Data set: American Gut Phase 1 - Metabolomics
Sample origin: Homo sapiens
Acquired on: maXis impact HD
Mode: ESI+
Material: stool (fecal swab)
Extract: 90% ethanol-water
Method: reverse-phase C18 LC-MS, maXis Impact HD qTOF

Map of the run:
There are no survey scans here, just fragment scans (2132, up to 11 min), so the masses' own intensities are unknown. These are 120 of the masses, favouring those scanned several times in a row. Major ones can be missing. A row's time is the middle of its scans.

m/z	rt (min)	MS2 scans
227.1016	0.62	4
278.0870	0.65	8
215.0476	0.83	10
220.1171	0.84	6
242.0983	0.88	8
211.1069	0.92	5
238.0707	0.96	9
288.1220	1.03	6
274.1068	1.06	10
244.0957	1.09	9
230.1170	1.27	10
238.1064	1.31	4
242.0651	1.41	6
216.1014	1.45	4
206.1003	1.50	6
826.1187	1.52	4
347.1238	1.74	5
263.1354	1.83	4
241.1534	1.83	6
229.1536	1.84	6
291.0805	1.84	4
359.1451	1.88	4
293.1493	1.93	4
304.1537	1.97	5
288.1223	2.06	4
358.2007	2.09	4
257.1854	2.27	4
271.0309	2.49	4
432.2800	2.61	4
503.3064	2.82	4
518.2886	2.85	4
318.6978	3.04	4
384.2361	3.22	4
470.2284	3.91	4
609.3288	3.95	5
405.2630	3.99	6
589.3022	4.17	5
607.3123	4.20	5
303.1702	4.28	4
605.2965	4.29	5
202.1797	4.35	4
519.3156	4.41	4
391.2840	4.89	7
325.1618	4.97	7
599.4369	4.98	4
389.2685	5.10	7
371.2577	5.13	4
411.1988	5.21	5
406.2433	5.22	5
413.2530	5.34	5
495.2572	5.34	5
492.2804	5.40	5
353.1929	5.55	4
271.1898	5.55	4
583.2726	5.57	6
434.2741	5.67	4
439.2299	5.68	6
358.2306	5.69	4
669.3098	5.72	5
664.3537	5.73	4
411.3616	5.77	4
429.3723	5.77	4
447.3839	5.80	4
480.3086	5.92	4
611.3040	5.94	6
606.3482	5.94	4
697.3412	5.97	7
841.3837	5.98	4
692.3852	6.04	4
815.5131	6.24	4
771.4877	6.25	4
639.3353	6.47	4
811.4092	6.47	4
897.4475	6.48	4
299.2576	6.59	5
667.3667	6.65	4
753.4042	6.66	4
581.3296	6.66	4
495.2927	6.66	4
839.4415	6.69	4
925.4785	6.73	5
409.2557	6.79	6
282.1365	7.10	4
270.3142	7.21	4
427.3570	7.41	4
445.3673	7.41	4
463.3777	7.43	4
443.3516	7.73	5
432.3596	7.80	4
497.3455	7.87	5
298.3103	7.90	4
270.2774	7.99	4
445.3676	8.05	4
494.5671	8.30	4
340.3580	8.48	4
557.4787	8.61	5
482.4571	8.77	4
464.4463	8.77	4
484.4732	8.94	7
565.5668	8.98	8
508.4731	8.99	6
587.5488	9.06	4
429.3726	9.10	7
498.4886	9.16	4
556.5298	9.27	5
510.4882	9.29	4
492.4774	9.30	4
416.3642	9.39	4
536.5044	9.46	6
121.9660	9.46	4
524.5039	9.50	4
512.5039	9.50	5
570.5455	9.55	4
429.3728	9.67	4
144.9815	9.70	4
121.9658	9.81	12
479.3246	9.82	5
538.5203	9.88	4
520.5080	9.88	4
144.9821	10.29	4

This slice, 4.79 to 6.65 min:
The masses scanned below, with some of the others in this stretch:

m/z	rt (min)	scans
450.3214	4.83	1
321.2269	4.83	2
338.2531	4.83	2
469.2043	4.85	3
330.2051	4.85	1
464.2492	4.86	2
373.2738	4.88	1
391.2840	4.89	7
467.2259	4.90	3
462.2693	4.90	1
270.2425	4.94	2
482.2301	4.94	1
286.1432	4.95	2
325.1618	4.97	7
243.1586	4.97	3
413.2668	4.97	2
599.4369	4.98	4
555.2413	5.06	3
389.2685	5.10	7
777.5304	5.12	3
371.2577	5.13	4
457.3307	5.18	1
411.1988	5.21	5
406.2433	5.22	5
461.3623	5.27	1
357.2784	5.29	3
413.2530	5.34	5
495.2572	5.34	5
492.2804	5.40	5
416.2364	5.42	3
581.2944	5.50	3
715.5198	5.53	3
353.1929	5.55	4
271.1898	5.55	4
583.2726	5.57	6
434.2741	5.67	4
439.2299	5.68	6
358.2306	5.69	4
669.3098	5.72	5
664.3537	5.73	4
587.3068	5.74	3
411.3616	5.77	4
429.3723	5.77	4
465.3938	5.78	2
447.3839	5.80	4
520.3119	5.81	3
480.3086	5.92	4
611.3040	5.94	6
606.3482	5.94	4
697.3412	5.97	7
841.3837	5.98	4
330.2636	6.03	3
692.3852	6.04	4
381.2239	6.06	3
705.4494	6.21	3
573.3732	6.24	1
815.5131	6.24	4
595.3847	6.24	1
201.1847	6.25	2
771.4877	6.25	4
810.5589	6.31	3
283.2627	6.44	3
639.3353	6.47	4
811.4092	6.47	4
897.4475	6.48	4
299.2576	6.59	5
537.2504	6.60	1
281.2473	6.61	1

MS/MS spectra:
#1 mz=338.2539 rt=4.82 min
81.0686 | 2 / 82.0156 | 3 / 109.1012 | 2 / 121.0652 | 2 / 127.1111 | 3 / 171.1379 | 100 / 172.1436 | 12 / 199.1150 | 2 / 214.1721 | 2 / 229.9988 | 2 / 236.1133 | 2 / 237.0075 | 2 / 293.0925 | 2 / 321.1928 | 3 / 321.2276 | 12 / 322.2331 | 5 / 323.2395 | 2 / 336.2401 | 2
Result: [M+NH4]+ of C16H32O6; best candidate, uncertain: 2-[2-[2-(2-hydroxyethoxy)ethoxy]ethoxy]ethyl octanoate, CCCCCCCC(=O)OCCOCCOCCOCCO. Estimated probability 0.68. Class: Fatty Acyls.
Chance of each structure for C16H32O6 [M+NH4]+:
2-[2-[2-(2-hydroxyethoxy)ethoxy]ethoxy]ethyl octanoate, CCCCCCCC(=O)OCCOCCOCCOCCO: 0.68
CCCCC(CC)C(=O)OCCOCCOCCOCCO: 0.04
something else: 0.28
Annotated peaks:
321.2276 C16H33O6+ (NH3 lost)
171.1379 C10H19O2+

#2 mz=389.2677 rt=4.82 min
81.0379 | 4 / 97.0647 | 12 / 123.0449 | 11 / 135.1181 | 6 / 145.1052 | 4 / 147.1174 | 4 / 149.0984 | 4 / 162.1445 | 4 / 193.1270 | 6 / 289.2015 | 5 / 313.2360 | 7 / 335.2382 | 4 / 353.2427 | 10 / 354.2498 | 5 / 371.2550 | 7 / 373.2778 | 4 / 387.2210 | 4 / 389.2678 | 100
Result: Best ion formula, uncertain: C24H37O4+.

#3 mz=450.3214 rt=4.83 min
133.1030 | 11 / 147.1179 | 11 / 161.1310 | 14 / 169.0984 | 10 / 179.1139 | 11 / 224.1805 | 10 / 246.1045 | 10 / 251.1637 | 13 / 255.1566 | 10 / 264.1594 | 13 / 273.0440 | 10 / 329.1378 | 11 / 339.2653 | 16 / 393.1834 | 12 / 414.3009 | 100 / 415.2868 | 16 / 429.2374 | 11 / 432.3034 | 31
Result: The ion is C26H44NO5+.

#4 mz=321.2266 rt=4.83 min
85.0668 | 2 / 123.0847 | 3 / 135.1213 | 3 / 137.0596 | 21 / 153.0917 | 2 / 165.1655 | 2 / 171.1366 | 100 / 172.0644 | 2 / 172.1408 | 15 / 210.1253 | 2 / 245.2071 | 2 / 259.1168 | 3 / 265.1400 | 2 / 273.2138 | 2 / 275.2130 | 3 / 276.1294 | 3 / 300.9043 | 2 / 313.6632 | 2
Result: Elutes with scan 1, and together they fit one molecule, C16H32O6, as [M+NH4]+ there and [M+H]+ here. The ion is then C16H33O6+.

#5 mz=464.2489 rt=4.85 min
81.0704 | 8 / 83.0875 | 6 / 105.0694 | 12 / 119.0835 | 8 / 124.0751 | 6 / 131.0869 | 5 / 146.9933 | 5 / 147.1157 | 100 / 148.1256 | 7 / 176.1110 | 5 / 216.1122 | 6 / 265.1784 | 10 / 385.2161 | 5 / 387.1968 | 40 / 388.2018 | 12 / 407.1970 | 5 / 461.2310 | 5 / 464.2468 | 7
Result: Likely formula C21H34O10 ([M+NH4]+, ion C21H38NO10+). A better scan would help confirm this. Estimated probability 0.86.
Annotated peaks:
464.2468 C21H38NO10+ precursor
265.1784 C16H25O3+ (C5H13NO7 lost)
147.1157 C11H15+
105.0694 C8H9+
81.0704 C6H9+

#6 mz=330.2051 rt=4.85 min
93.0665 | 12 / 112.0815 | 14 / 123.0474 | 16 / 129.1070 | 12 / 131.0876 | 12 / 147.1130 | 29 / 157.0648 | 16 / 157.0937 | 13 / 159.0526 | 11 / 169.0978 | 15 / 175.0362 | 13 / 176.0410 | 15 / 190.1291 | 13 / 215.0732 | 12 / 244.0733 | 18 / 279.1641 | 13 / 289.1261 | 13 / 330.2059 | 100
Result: Best ion formula, uncertain: C20H28NO3+. A better scan would help confirm this.

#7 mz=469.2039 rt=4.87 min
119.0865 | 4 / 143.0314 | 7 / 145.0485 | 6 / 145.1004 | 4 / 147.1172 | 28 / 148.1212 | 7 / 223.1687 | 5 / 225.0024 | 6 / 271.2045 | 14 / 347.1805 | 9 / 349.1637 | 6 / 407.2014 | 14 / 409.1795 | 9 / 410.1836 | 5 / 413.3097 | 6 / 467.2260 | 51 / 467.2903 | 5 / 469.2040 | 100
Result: Comes out with scan 5, and together they fit one molecule, C21H34O10, as [M+NH4]+ there and [M+Na]+ here. That would make the ion C21H34NaO10+.

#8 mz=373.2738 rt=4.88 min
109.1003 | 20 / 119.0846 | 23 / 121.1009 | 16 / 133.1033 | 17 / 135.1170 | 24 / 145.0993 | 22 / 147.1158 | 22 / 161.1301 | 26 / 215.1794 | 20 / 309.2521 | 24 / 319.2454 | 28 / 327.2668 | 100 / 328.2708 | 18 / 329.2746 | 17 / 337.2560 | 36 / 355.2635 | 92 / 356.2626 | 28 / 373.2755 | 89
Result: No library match. No confident formula. Neutral losses: H2O to 355.2635. Low-mass fragments fit 135.1170 C10H15+, 121.1009 C9H13+, 119.0846 C9H11+.

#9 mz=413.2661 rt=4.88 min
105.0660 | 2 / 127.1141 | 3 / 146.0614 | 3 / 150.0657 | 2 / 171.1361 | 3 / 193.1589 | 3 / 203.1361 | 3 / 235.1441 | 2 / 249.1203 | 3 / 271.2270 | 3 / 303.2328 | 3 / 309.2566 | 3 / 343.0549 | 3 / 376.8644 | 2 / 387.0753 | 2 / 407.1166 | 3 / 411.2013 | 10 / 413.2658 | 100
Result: Best ion formula, uncertain: C24H38NaO4+. A better scan would help confirm this.

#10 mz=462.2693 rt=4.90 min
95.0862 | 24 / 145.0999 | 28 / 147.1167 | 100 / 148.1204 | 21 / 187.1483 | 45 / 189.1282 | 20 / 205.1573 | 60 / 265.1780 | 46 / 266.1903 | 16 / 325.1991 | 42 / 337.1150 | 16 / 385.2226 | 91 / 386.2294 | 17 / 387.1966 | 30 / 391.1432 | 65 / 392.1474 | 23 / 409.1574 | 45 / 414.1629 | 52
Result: Best ion formula, uncertain: C22H40NO9+.

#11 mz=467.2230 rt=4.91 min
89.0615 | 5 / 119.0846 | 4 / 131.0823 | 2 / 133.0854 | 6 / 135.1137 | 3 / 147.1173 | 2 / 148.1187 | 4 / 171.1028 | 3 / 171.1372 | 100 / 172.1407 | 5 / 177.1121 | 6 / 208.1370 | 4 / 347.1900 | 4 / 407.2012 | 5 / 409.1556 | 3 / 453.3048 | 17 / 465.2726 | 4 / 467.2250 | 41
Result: Best ion formula, uncertain: C22H36NaO9+. A better scan would help confirm this. Estimated probability 0.78.
Annotated peaks:
467.2250 C22H36NaO9+ precursor
177.1121 C8H17O4+
171.1372 C10H19O2+
133.0854 C6H13O3+

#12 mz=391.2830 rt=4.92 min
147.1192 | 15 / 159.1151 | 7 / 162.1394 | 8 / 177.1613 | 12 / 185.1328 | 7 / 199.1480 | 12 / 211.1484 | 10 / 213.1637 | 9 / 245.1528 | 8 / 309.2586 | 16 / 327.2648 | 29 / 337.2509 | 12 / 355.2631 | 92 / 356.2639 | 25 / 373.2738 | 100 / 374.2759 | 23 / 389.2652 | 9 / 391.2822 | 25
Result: [M+H]+ of C24H38O4; a weak lead is 12-Ketolithocholic acid, CC(CCC(=O)O)C1CCC2C3CCC4CC(O)CCC4(C)C3CC(=O)C12C or something close to it. Estimated probability 0.51. Class: Steroids and steroid derivatives.
Chance of each structure for C24H38O4 [M+H]+:
12-Ketolithocholic acid, CC(CCC(=O)O)C1CCC2C3CCC4CC(O)CCC4(C)C3CC(=O)C12C: 0.23
3beta-Hydroxy-11-oxo-5beta-cholan-24-oic Acid, CC(CCC(=O)O)C1CCC2C3CCC4CC(O)CCC4(C)C3C(=O)CC12C: 0.08
3a,7k-chenodeoxy-cholic-acid, CC(CCC(=O)O)C1CCC2C3C(=O)CC4CC(O)CCC4(C)C3CCC12C: 0.05
something else: 0.64
Annotated peaks:
391.2822 C24H39O4+ precursor
373.2738 C24H37O3+ (H2O lost)
355.2631 C24H35O2+ (2 H2O lost)
337.2509 C24H33O+ (3 H2O lost)
245.1528 C16H21O2+ (C8H18O2 lost)
213.1637 C16H21+ (C8H18O4 lost)
211.1484 C16H19+
199.1480 C15H19+ (C9H20O4 lost)
185.1328 C14H17+

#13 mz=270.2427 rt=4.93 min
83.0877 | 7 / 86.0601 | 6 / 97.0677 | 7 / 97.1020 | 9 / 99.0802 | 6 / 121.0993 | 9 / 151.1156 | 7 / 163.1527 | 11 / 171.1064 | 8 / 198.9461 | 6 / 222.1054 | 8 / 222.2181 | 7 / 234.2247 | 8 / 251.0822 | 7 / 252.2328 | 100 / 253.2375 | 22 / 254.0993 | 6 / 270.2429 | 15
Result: The ion is C16H32NO2+. Estimated probability 0.98.
Annotated peaks:
270.2429 C16H32NO2+ precursor
252.2328 C16H30NO+ (H2O lost)
99.0802 C6H11O+ (C10H21NO lost)
97.1020 C7H13+ (C9H19NO2 lost)
86.0601 C4H8NO+ (C12H24O lost)

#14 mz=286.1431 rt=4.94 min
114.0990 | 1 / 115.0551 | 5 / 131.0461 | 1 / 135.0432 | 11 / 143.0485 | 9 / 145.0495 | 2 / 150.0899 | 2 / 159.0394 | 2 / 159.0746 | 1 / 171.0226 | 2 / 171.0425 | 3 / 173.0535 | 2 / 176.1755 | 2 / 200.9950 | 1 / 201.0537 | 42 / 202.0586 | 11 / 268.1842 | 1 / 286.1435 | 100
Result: The ion is C17H20NO3+. Estimated probability 0.97. Class: Benzodioxoles. A better scan would help confirm this.
Annotated peaks:
286.1435 C17H20NO3+ precursor
201.0537 C12H9O3+ (C5H11N lost)
143.0485 C10H7O+ (C7H13NO2 lost)
135.0432 C8H7O2+ (C9H13NO lost)

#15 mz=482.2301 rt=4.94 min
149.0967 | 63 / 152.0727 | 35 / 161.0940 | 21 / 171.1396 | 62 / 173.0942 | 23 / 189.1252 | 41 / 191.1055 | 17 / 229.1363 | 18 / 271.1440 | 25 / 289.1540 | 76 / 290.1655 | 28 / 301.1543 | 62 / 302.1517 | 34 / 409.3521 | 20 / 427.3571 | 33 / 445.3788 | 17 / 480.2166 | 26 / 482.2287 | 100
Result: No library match. No confident formula.

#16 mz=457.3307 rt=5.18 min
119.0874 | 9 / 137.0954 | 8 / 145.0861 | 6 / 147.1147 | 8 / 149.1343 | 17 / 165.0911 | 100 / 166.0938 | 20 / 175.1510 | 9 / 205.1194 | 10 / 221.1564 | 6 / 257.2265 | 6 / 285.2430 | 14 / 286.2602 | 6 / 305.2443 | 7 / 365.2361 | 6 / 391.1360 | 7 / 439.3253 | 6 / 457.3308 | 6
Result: The ion is C29H45O4+. Estimated probability 0.97.
Annotated peaks:
457.3308 C29H45O4+ precursor
285.2430 C17H33O3+ (C12H12O lost)
257.2265 C19H29+
165.0911 C10H13O2+
145.0861 C7H13O3+
137.0954 C9H13O+

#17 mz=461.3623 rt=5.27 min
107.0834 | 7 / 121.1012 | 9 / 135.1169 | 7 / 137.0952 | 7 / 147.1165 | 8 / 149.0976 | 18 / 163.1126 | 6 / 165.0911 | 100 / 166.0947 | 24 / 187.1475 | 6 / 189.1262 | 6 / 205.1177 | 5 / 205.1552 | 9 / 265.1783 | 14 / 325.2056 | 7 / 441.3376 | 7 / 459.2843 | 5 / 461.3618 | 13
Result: [M+H]+ of C29H48O4; a weak lead is 13'-carboxy-alpha-tocopherol, Cc1c(C)c2c(c(C)c1O)CCC(C)(CCCC(C)CCCC(C)CCCC(C)C(=O)O)O2 or something close to it. Estimated probability 0.56. Class: Prenol lipids.
Annotated peaks:
461.3618 C29H49O4+ precursor
265.1783 C16H25O3+ (C13H24O lost)
189.1262 C13H17O+
187.1475 C14H19+
165.0911 C10H13O2+
147.1165 C11H15+
137.0952 C9H13O+
135.1169 C10H15+
121.1012 C9H13+

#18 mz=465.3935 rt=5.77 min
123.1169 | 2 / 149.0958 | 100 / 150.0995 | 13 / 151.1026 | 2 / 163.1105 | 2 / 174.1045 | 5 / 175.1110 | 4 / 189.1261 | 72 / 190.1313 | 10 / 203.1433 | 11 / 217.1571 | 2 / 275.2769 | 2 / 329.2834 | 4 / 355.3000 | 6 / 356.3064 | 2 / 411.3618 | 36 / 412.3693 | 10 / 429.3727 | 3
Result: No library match. No confident formula. Neutral losses: 3 H2O to 411.3618. Low-mass fragments fit 149.0958 C10H13O+.

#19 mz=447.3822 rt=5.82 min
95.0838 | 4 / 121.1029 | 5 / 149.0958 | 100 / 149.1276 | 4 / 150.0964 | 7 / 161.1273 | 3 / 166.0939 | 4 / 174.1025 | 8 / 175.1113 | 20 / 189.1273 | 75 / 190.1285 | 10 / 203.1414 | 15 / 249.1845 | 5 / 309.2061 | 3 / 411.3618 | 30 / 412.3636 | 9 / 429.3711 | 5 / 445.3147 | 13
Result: The ion is C29H51O3+. Another ion of the same compound would help confirm this. Estimated probability 0.91.
Annotated peaks:
429.3711 C29H49O2+ (H2O lost)
411.3618 C29H47O+ (2 H2O lost)
249.1845 C16H25O2+ (C13H26O lost)
189.1273 C13H17O+
175.1113 C12H15O+
149.0958 C10H13O+

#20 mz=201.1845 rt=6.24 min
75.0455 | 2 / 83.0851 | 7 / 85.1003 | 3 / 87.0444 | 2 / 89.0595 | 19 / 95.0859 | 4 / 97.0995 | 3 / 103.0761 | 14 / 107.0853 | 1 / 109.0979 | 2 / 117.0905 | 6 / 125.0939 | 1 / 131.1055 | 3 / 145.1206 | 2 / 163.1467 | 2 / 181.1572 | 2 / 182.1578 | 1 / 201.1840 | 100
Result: The ion is C12H25O2+. Estimated probability 0.98. Class: Fatty Acyls. A better scan would help confirm this.
Annotated peaks:
201.1840 C12H25O2+ precursor
131.1055 C7H15O2+ (C5H10 lost)
117.0905 C6H13O2+ (C6H12 lost)
107.0853 C8H11+
103.0761 C5H11O2+ (C7H14 lost)
95.0859 C7H11+
87.0444 C4H7O2+ (C8H18 lost)
85.1003 C6H13+ (C6H12O2 lost)
83.0851 C6H11+ (C6H14O2 lost)

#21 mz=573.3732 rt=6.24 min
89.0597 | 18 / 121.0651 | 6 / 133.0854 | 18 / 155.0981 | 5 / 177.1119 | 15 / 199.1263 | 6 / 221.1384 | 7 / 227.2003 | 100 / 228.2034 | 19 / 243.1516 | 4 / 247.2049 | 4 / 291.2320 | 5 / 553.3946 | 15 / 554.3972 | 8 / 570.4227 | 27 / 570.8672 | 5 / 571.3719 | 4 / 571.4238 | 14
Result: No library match. Candidate ion formulas, none certain: C29H53N2O9+ 0.09. Low-mass fragments fit 121.0651 C8H9O+, 89.0597 C4H9O2+. Often a marker: 89.0597 (polyethylene glycol unit); isomers are possible.

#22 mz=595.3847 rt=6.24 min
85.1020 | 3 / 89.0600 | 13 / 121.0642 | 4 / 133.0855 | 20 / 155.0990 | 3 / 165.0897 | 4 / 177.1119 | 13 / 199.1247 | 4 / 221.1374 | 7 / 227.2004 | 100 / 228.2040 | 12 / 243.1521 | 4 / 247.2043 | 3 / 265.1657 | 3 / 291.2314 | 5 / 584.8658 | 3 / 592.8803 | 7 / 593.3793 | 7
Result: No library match. No confident formula. Low-mass fragments fit 133.0855 C6H13O3+, 89.0600 C4H9O2+. Often a marker: 133.0855 (polyethylene glycol unit); isomers are possible.

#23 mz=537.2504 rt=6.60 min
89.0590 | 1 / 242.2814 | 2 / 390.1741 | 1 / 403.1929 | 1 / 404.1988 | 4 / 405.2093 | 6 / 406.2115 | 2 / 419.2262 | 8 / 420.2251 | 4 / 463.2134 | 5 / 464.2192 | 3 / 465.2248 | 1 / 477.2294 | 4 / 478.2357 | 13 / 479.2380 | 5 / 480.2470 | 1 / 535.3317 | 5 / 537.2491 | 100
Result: Best ion formula, uncertain: C32H33N4O4+. A better scan would help confirm this.

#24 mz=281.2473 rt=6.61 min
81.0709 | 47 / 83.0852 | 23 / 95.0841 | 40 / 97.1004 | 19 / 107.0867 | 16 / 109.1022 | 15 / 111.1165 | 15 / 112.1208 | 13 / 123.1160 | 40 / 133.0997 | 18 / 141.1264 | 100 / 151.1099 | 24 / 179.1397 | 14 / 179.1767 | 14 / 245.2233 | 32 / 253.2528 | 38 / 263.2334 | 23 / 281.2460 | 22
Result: The ion is C18H33O2+. A better scan would help confirm this.

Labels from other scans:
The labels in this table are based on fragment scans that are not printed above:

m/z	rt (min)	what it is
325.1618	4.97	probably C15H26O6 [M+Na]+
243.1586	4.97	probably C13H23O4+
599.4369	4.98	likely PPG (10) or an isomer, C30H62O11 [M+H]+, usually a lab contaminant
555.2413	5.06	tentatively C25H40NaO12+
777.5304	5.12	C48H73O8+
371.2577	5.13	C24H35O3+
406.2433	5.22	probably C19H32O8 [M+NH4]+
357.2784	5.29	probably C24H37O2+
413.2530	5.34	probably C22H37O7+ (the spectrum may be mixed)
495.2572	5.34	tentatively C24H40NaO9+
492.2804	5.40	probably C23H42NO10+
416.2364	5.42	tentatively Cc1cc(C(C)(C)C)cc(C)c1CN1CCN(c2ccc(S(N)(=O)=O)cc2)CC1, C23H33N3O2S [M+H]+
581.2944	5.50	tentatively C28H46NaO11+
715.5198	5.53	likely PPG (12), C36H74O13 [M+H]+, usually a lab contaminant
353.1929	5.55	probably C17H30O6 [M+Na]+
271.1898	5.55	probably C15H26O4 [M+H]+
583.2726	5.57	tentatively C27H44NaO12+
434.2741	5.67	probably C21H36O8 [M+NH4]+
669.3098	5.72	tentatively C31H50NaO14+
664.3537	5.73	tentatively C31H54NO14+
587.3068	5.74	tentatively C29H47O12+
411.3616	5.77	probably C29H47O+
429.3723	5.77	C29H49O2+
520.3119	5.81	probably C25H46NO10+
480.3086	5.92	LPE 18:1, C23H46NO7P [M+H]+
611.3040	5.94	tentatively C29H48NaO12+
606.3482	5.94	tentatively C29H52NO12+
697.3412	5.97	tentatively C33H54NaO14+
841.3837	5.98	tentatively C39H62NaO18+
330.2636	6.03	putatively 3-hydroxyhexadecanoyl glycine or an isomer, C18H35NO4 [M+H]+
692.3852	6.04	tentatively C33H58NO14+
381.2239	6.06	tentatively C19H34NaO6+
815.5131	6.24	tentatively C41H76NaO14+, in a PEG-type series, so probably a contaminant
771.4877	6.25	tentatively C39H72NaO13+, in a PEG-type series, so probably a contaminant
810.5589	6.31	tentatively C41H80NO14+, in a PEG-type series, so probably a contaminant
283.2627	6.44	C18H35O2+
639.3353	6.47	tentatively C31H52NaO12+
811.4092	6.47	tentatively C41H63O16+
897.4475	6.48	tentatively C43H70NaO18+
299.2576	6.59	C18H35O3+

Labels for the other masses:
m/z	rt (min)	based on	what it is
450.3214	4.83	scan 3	probably C26H44NO5+
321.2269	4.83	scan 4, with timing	probably [M+H]+ of the molecule that gives 338.2531 (C16H32O6), usually a lab contaminant
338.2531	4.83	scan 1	tentatively 2-[2-[2-(2-hydroxyethoxy)ethoxy]ethoxy]ethyl octanoate, C16H32O6 [M+NH4]+, usually a lab contaminant
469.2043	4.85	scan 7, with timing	probably [M+Na]+ of the molecule that gives 464.2492 (C21H34O10)
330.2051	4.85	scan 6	tentatively C20H28NO3+
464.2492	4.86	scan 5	probably C21H34O10 [M+NH4]+
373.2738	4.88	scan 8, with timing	probably [M+H-H2O]+ of the molecule that gives 391.2840 (tentatively 12-Ketolithocholic acid or an isomer)
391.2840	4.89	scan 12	tentatively 12-Ketolithocholic acid or an isomer, C24H38O4 [M+H]+
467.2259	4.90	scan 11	tentatively C22H36NaO9+
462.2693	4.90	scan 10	tentatively C22H40NO9+
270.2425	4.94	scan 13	C16H32NO2+
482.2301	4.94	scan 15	no label
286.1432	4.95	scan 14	probably C17H20NO3+
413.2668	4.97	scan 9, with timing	probably [M+Na]+ of the molecule that gives 391.2840 (tentatively 12-Ketolithocholic acid or an isomer)
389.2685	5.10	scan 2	tentatively C24H37O4+
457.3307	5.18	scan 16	C29H45O4+
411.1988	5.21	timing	probably [M+Na]+ of the molecule that gives 406.2433 (C19H32O8)
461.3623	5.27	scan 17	tentatively 13'-carboxy-alpha-tocopherol or an isomer, C29H48O4 [M+H]+
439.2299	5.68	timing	probably [M+Na]+ of the molecule that gives 434.2741 (C21H36O8)
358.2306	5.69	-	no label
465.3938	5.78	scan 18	no label
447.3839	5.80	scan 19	probably C29H51O3+
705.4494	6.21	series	probably an ethoxylated polymer, one of a series with steps of C2H4O
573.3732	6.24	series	probably an ethoxylated polymer, one of a series with steps of C2H4O
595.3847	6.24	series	probably an ethoxylated polymer, one of a series with steps of C2H4O
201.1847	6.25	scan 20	probably C12H25O2+
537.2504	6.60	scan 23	tentatively C32H33N4O4+
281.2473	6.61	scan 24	probably C18H33O2+

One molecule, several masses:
- At 4.83 min, 2 masses probably come from one molecule, tentatively 2-[2-[2-(2-hydroxyethoxy)ethoxy]ethoxy]ethyl octanoate (C16H32O6), usually a lab contaminant: 338.2531 [M+NH4]+ and 321.2269 [M+H]+.
- At 4.86 min, 2 masses probably come from one molecule, C21H34O10: 464.2492 [M+NH4]+ and 469.2043 [M+Na]+.
- At 4.89 min, 3 masses probably come from one molecule, tentatively 12-Ketolithocholic acid or an isomer (C24H38O4): 391.2840 [M+H]+, 413.2668 [M+Na]+ and 373.2738 [M+H-H2O]+.
- At 5.22 min, 2 masses probably come from one molecule, C19H32O8: 406.2433 [M+NH4]+ and 411.1988 [M+Na]+.
- At 5.67 min, 2 masses probably come from one molecule, C21H36O8: 434.2741 [M+NH4]+ and 439.2299 [M+Na]+.